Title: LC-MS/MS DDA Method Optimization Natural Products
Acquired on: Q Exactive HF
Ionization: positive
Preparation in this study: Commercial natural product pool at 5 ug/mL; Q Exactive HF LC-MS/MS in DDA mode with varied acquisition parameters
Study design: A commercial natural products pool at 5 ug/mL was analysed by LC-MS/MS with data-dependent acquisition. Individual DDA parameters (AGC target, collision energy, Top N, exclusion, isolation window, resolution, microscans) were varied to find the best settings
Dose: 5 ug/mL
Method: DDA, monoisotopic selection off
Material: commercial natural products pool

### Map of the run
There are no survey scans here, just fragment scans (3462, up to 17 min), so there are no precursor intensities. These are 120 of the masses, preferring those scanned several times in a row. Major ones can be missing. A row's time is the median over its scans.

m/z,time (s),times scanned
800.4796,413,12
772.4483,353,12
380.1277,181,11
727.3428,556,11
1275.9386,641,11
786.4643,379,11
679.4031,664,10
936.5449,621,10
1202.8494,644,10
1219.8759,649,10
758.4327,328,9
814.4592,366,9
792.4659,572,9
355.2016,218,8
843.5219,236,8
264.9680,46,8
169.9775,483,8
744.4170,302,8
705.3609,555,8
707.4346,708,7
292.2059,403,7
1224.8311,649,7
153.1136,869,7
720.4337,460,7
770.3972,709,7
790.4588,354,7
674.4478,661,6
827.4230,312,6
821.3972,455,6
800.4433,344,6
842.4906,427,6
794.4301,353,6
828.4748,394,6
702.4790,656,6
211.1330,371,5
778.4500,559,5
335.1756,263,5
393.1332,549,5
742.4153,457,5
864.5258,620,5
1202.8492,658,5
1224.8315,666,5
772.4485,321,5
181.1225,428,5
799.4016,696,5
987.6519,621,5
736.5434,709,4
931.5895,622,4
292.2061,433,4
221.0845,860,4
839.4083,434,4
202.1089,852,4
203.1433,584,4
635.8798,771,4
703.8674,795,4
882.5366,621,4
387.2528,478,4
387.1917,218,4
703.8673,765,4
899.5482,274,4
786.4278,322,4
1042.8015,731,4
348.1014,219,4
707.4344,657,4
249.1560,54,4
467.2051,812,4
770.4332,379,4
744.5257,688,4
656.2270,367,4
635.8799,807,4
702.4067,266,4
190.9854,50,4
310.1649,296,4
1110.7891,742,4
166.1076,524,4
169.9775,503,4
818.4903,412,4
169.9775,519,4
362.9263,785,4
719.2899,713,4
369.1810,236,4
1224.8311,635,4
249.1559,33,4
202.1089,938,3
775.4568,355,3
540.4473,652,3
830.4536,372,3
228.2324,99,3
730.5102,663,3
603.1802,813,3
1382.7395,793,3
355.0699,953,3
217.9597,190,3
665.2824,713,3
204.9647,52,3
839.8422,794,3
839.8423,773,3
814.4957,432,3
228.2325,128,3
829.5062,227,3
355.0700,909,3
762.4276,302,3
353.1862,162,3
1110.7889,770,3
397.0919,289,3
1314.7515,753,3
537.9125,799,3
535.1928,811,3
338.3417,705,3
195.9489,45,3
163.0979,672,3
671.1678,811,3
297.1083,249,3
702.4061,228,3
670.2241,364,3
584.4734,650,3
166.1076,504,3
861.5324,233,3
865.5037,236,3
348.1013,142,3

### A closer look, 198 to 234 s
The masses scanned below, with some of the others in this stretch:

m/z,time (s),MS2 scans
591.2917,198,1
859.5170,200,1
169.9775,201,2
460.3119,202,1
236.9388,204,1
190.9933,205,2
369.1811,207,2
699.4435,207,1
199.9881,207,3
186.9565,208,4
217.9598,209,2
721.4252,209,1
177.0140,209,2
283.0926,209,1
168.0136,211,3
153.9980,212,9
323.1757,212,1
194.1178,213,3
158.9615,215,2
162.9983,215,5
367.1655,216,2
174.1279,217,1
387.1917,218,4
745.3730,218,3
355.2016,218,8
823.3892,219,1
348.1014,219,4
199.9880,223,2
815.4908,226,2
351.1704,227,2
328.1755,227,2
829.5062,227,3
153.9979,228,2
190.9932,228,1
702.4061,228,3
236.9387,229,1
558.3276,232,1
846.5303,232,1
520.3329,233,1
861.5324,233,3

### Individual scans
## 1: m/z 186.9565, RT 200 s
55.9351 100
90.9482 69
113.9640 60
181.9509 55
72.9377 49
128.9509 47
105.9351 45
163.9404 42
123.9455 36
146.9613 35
Reads as inorganic or metal-containing ion.

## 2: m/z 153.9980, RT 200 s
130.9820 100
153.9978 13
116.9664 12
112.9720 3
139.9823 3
Reads as inorganic or metal-containing ion.

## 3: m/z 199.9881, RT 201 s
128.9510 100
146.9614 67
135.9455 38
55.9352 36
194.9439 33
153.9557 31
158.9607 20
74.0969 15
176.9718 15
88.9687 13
Reads as inorganic or metal-containing ion.

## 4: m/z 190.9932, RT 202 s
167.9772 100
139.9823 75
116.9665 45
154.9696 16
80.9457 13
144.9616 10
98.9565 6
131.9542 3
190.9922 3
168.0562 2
Reads as inorganic or metal-containing ion.

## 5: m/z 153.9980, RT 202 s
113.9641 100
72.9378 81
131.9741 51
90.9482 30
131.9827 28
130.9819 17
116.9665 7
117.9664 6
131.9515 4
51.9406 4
Reads as inorganic or metal-containing ion.

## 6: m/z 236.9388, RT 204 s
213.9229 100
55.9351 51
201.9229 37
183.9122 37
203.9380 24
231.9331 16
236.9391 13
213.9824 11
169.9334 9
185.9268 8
Reads as inorganic or metal-containing ion.

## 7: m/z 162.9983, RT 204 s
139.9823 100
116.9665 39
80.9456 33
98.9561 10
Reads as inorganic or metal-containing ion.

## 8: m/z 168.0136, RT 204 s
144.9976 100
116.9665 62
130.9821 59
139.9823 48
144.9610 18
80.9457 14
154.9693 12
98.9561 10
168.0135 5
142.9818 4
Reads as inorganic or metal-containing ion.

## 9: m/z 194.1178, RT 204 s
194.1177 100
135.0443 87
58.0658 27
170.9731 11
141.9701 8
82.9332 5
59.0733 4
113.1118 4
Neutral losses: C3H9N to 135.0443. Assigned ions: 135.0443 C8H7O2+, 58.0658 C3H8N+. [M]+ of C11H16NO2; best candidate, uncertain: (4-carboxyphenyl)methyl-trimethylazanium, C[N+](C)(C)Cc1ccc(C(=O)O)cc1.
Chance of each structure for C11H16NO2 [M]+:
  (4-carboxyphenyl)methyl-trimethylazanium, C[N+](C)(C)Cc1ccc(C(=O)O)cc1 (0.56)
  (3-carboxyphenyl)methyl-trimethylazanium, C[N+](C)(C)Cc1cccc(C(=O)O)c1 (0.06)
  something else (0.38)

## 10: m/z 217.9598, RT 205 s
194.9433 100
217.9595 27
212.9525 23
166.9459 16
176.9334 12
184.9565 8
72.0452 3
Reads as inorganic or metal-containing ion.

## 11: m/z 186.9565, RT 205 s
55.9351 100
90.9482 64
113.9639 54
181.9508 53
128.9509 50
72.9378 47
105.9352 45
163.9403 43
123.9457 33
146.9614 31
Reads as inorganic or metal-containing ion.

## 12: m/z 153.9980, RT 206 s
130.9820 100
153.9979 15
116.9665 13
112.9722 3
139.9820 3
Reads as inorganic or metal-containing ion.

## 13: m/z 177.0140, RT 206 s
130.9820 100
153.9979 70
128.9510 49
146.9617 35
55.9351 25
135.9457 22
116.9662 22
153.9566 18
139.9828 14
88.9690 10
Reads as inorganic or metal-containing ion.

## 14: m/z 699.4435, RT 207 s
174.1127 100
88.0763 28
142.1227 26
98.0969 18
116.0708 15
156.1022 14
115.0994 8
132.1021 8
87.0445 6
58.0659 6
Assigned ions: 174.1127 C8H16NO3+, 142.1227 C8H16NO+, 98.0969 C6H12N+, 88.0763 C4H10NO+. Level 2: C36H62N2O11 | [M+H]+ | COC1C(O)CC(=O)OC(C)CC=CC=CC(OC2CCC(N(C)C)C(C)O2)C(C)CC(CC=O)C1OC1OC(C)C(O)C(N(C)C)C1O

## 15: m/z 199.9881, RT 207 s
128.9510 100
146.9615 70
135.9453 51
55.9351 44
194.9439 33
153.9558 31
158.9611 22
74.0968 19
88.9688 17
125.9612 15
Reads as inorganic or metal-containing ion.

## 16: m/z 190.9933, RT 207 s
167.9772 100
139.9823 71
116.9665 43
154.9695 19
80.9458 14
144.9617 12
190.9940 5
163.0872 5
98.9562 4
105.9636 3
Reads as inorganic or metal-containing ion.

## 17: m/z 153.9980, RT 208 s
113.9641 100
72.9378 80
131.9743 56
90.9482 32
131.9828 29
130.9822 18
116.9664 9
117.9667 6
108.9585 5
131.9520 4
Reads as inorganic or metal-containing ion.

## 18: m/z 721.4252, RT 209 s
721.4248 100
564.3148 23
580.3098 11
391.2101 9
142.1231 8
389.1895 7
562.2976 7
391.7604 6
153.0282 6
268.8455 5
Elutes with scan 14, and the two masses fit one molecule, C36H62N2O11, as [M+H]+ there and [M+Na]+ here. Assigned product ions: 580.3098 C28H47NNaO10+, 564.3148 C28H47NNaO9+, 391.2101 C20H32NaO6+, 142.1231 C8H16NO+. [M+Na]+ of C36H62N2O11; probably COC1C(O)CC(=O)OC(C)CC=CC=CC(OC2CCC(N(C)C)C(C)O2)C(C)CC(CC=O)C1OC1OC(C)C(O)C(N(C)C)C1O or a near isomer. Likely class: Organooxygen compounds.
Chance of each structure for C36H62N2O11 [M+Na]+:
  COC1C(O)CC(=O)OC(C)CC=CC=CC(OC2CCC(N(C)C)C(C)O2)C(C)CC(CC=O)C1OC1OC(C)C(O)C(N(C)C)C1O (0.50)
  COC1C(O)CC(=O)OC(C)CC=CC=CC(OC2CC(N(C)C)CC(C)O2)C(C)CC(CC=O)C1OC1OC(C)C(O)C(N(C)C)C1O (in silico) (0.05)
  something else (0.45)

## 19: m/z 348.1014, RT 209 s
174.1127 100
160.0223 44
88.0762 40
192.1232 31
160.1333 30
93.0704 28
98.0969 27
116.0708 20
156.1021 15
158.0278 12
C16H18N3O4S+; most likely C16H17N3O4S as [M+H]+. No structure assigned. Likely class: Lactams. This scan alone may not settle the call.

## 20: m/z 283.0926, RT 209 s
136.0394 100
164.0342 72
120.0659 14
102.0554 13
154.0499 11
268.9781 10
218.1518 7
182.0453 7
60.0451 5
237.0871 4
Neutral losses: C5H7NO3 to 154.0499. Assigned ions: 164.0342 C8H6NO3+, 136.0394 C7H6NO2+. Tentatively N-(3-formamido-2-hydroxybenzoyl)-l-threonine, CC(O)C(NC(=O)c1cccc(NC=O)c1O)C(=O)O or a related isomer (C12H14N2O6, [M+H]+). Likely class: Benzene and substituted derivatives.
Chance of each structure for C12H14N2O6 [M+H]+:
  N-(3-formamido-2-hydroxybenzoyl)-l-threonine, CC(O)C(NC(=O)c1cccc(NC=O)c1O)C(=O)O (0.36)
  COC(=O)C(CO)NC(=O)c1cccc(NC=O)c1O (0.05)
  CC(OC(=O)c1cccc(NC=O)c1O)C(N)C(=O)O (in silico) (0.04)
  something else (0.55)

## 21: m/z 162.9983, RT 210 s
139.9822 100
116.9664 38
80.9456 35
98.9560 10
Reads as inorganic or metal-containing ion.

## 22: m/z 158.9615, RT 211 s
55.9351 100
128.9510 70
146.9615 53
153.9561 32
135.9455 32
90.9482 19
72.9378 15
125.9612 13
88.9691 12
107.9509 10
Reads as salt cluster ion.

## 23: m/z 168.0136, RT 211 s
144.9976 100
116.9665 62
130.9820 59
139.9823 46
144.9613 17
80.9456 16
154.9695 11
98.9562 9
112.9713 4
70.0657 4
Reads as inorganic or metal-containing ion.

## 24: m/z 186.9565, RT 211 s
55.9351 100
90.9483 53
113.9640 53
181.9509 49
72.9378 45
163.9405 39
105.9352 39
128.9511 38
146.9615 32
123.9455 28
Reads as inorganic or metal-containing ion.

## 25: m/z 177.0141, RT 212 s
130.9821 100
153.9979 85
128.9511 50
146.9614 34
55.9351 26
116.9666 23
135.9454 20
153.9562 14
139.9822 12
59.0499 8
Reads as inorganic or metal-containing ion.

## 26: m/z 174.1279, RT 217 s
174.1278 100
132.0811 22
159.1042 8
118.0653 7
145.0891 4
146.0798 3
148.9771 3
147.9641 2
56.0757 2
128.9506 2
Neutral losses: C3H6 to 132.0811, C4H8 to 118.0653. Assigned product ions: 132.0811 C9H10N+, 118.0653 C8H8N+. [M+H]+ of C12H15N, probably 2,2,4-Trimethyl-1,2-dihydroquinoline, CC1=CC(C)(C)Nc2ccccc21. Likely class: Quinolines and derivatives.
Chance of each structure for C12H15N [M+H]+:
  2,2,4-Trimethyl-1,2-dihydroquinoline, CC1=CC(C)(C)Nc2ccccc21 (0.88)
  something else (0.12)

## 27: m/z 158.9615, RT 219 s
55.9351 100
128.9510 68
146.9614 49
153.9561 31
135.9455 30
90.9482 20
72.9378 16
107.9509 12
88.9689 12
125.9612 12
Reads as salt cluster ion.

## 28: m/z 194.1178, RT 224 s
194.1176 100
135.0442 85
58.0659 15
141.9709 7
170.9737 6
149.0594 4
Neutral losses: C3H9N to 135.0442. Fragment formulas: 149.0594 C9H9O2+, 135.0442 C8H7O2+, 58.0659 C3H8N+. [M]+ of C11H16NO2; best candidate, uncertain: (4-carboxyphenyl)methyl-trimethylazanium, C[N+](C)(C)Cc1ccc(C(=O)O)cc1.
Chance of each structure for C11H16NO2 [M]+:
  (4-carboxyphenyl)methyl-trimethylazanium, C[N+](C)(C)Cc1ccc(C(=O)O)cc1 (0.56)
  (3-carboxyphenyl)methyl-trimethylazanium, C[N+](C)(C)Cc1cccc(C(=O)O)c1 (0.06)
  something else (0.38)

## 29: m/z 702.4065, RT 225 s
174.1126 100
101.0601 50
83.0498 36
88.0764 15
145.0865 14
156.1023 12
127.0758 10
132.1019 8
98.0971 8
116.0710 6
Assigned ions: 174.1126 C8H16NO3+, 101.0601 C5H9O2+, 83.0498 C5H7O+. [M+H]+ of C35H59NO13, probably Turimycin, COC1C(O)CC(=O)OC(C)CC=CC=CC(O)C(C)CC(CC=O)C1OC1OC(C)C(OC2CC(C)(O)C(O)C(C)O2)C(N(C)C)C1O. Likely class: Organooxygen compounds.
Chance of each structure for C35H59NO13 [M+H]+:
  Turimycin, COC1C(O)CC(=O)OC(C)CC=CC=CC(O)C(C)CC(CC=O)C1OC1OC(C)C(OC2CC(C)(O)C(O)C(C)O2)C(N(C)C)C1O (0.78)
  something else (0.22)

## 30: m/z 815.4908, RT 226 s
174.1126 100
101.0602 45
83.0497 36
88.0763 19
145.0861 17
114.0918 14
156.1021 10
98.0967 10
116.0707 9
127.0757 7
Peaks explained: 174.1126 C8H16NO3+, 101.0602 C5H9O2+. [M+H]+ of C41H70N2O14; best candidate, uncertain: COC1C(O)CC(=O)OC(C)CC=CC=CC(OC2CCC(N)C(C)O2)C(C)CC(CC=O)C1OC1OC(C)C(OC2CC(C)(O)C(O)C(C)O2)C(N(C)C)C1O. Likely class: Organooxygen compounds.
Chance of each structure for C41H70N2O14 [M+H]+:
  COC1C(O)CC(=O)OC(C)CC=CC=CC(OC2CCC(N)C(C)O2)C(C)CC(CC=O)C1OC1OC(C)C(OC2CC(C)(O)C(O)C(C)O2)C(N(C)C)C1O (0.60)
  something else (0.40)

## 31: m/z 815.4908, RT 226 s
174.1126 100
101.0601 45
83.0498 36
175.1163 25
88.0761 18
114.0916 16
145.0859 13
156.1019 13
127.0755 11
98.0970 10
Fragments: 174.1126 C8H16NO3+, 101.0601 C5H9O2+, 83.0498 C5H7O+. [M+H]+ of C41H70N2O14; best candidate, uncertain: COC1C(O)CC(=O)OC(C)CC=CC=CC(OC2CCC(N)C(C)O2)C(C)CC(CC=O)C1OC1OC(C)C(OC2CC(C)(O)C(O)C(C)O2)C(N(C)C)C1O. Likely class: Organooxygen compounds.
Chance of each structure for C41H70N2O14 [M+H]+:
  COC1C(O)CC(=O)OC(C)CC=CC=CC(OC2CCC(N)C(C)O2)C(C)CC(CC=O)C1OC1OC(C)C(OC2CC(C)(O)C(O)C(C)O2)C(N(C)C)C1O (0.60)
  something else (0.40)

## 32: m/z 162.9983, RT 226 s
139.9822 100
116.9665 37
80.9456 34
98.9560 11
Reads as inorganic or metal-containing ion.

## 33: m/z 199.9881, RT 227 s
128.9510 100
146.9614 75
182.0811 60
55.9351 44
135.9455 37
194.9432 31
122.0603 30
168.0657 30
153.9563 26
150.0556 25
Probably not a sample metabolite as such: iron adduct ion, FeC5H8N2O3+.

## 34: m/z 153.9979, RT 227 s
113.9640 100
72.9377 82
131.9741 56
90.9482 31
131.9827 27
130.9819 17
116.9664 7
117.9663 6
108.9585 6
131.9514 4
Reads as inorganic or metal-containing ion.

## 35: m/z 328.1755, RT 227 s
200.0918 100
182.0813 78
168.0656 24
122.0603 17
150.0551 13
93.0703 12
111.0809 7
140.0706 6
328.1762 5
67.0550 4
Fragments: 200.0918 C9H14NO4+, 182.0813 C9H12NO3+. [M+H]+ of C16H25NO6; best candidate, uncertain: COC(=O)C1(C(O)C2C=CCCC2)NC(=O)C(CCO)C1(C)O. Likely class: Carboxylic acids and derivatives.
Chance of each structure for C16H25NO6 [M+H]+:
  COC(=O)C1(C(O)C2C=CCCC2)NC(=O)C(CCO)C1(C)O (0.53)
  something else (0.47)

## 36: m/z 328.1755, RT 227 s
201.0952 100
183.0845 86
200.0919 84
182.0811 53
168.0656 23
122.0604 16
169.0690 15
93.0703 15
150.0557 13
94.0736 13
Composition C16H26NO6+; not identified further. This scan alone may not settle the call.

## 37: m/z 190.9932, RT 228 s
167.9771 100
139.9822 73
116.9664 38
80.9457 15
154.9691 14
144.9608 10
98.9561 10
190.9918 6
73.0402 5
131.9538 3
Reads as inorganic or metal-containing ion.

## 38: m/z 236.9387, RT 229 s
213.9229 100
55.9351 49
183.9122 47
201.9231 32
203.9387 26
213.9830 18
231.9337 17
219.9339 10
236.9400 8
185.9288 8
Reads as inorganic or metal-containing ion.

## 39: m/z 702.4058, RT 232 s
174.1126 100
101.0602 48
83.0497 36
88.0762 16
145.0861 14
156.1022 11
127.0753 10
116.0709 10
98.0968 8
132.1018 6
Peaks explained: 174.1126 C8H16NO3+, 101.0602 C5H9O2+. [M+H]+ of C35H59NO13, probably Turimycin, COC1C(O)CC(=O)OC(C)CC=CC=CC(O)C(C)CC(CC=O)C1OC1OC(C)C(OC2CC(C)(O)C(O)C(C)O2)C(N(C)C)C1O. Likely class: Organooxygen compounds.
Chance of each structure for C35H59NO13 [M+H]+:
  Turimycin, COC1C(O)CC(=O)OC(C)CC=CC=CC(O)C(C)CC(CC=O)C1OC1OC(C)C(OC2CC(C)(O)C(O)C(C)O2)C(N(C)C)C1O (0.77)
  something else (0.23)

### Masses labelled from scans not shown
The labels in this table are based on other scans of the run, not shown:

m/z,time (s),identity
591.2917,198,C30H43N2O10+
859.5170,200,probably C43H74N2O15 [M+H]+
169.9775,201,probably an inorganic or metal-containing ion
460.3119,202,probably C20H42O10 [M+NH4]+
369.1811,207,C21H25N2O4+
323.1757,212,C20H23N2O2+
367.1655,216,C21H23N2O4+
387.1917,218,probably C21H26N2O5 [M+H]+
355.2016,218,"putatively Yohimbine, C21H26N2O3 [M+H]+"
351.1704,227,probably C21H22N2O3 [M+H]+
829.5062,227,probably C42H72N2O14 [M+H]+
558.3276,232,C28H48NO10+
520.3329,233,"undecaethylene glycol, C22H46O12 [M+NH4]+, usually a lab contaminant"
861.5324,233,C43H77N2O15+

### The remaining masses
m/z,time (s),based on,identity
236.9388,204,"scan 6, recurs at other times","probably an inorganic or metal-containing ion (perhaps background, or a peak's tail)"
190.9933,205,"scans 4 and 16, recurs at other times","probably an inorganic or metal-containing ion (perhaps background, or a peak's tail)"
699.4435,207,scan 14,"putatively COC1C(O)CC(=O)OC(C)CC=CC=CC(OC2CCC(N(C)C)C(C)O2)C(C)CC(CC=O)C1OC1OC(C)C(O)C(N(C)C)C1O, C36H62N2O11 [M+H]+"
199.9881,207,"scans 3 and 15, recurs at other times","probably an inorganic or metal-containing ion (perhaps background, or a peak's tail)"
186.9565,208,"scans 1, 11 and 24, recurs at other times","probably an inorganic or metal-containing ion (perhaps background, or a peak's tail)"
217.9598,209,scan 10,probably an inorganic or metal-containing ion
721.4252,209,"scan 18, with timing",probably [M+Na]+ of the molecule that gives 699.4435 (C36H62N2O11)
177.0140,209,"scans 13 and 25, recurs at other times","probably an inorganic or metal-containing ion (perhaps background, or a peak's tail)"
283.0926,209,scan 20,"tentatively N-(3-formamido-2-hydroxybenzoyl)-l-threonine or an isomer, C12H14N2O6 [M+H]+"
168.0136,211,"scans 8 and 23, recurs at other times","probably an inorganic or metal-containing ion (perhaps background, or a peak's tail)"
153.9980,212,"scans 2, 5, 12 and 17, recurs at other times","probably an inorganic or metal-containing ion (perhaps background, or a peak's tail)"
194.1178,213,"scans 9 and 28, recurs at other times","tentatively (4-carboxyphenyl)methyl-trimethylazanium, C11H16NO2 [M]+, usually a lab contaminant (perhaps background, or a peak's tail)"
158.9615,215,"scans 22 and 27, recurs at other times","probably a salt cluster ion (perhaps background, or a peak's tail)"
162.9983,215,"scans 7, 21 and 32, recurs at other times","probably an inorganic or metal-containing ion (perhaps background, or a peak's tail)"
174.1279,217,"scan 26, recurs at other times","likely 2,2,4-Trimethyl-1,2-dihydroquinoline, C12H15N [M+H]+, usually a lab contaminant (perhaps background, or a peak's tail)"
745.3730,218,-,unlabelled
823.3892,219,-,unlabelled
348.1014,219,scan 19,probably C16H17N3O4S [M+H]+
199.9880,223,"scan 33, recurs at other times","probably an iron adduct ion (perhaps background, or a peak's tail)"
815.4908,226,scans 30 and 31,"tentatively COC1C(O)CC(=O)OC(C)CC=CC=CC(OC2CCC(N)C(C)O2)C(C)CC(CC=O)C1OC1OC(C)C(OC2CC(C)(O)C(O)C(C)O2)C(N(C)C)C1O, C41H70N2O14 [M+H]+"
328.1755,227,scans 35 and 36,"tentatively COC(=O)C1(C(O)C2C=CCCC2)NC(=O)C(CCO)C1(C)O, C16H25NO6 [M+H]+"
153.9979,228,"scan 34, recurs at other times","probably an inorganic or metal-containing ion (perhaps background, or a peak's tail)"
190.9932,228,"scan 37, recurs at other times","probably an inorganic or metal-containing ion (perhaps background, or a peak's tail)"
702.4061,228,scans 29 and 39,"likely Turimycin, C35H59NO13 [M+H]+"
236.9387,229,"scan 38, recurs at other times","probably an inorganic or metal-containing ion (perhaps background, or a peak's tail)"
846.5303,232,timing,probably [M+NH4]+ of the molecule that gives 829.5062 (C42H72N2O14)

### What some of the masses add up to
- At 207 s, 2 masses probably come from one molecule, putatively COC1C(O)CC(=O)OC(C)CC=CC=CC(OC2CCC(N(C)C)C(C)O2)C(C)CC(CC=O)C1OC1OC(C)C(O)C(N(C)C)C1O (C36H62N2O11): 699.4435 [M+H]+ and 721.4252 [M+Na]+.
- At 227 s, 2 masses probably come from one molecule, C42H72N2O14: 829.5062 [M+H]+ and 846.5303 [M+NH4]+.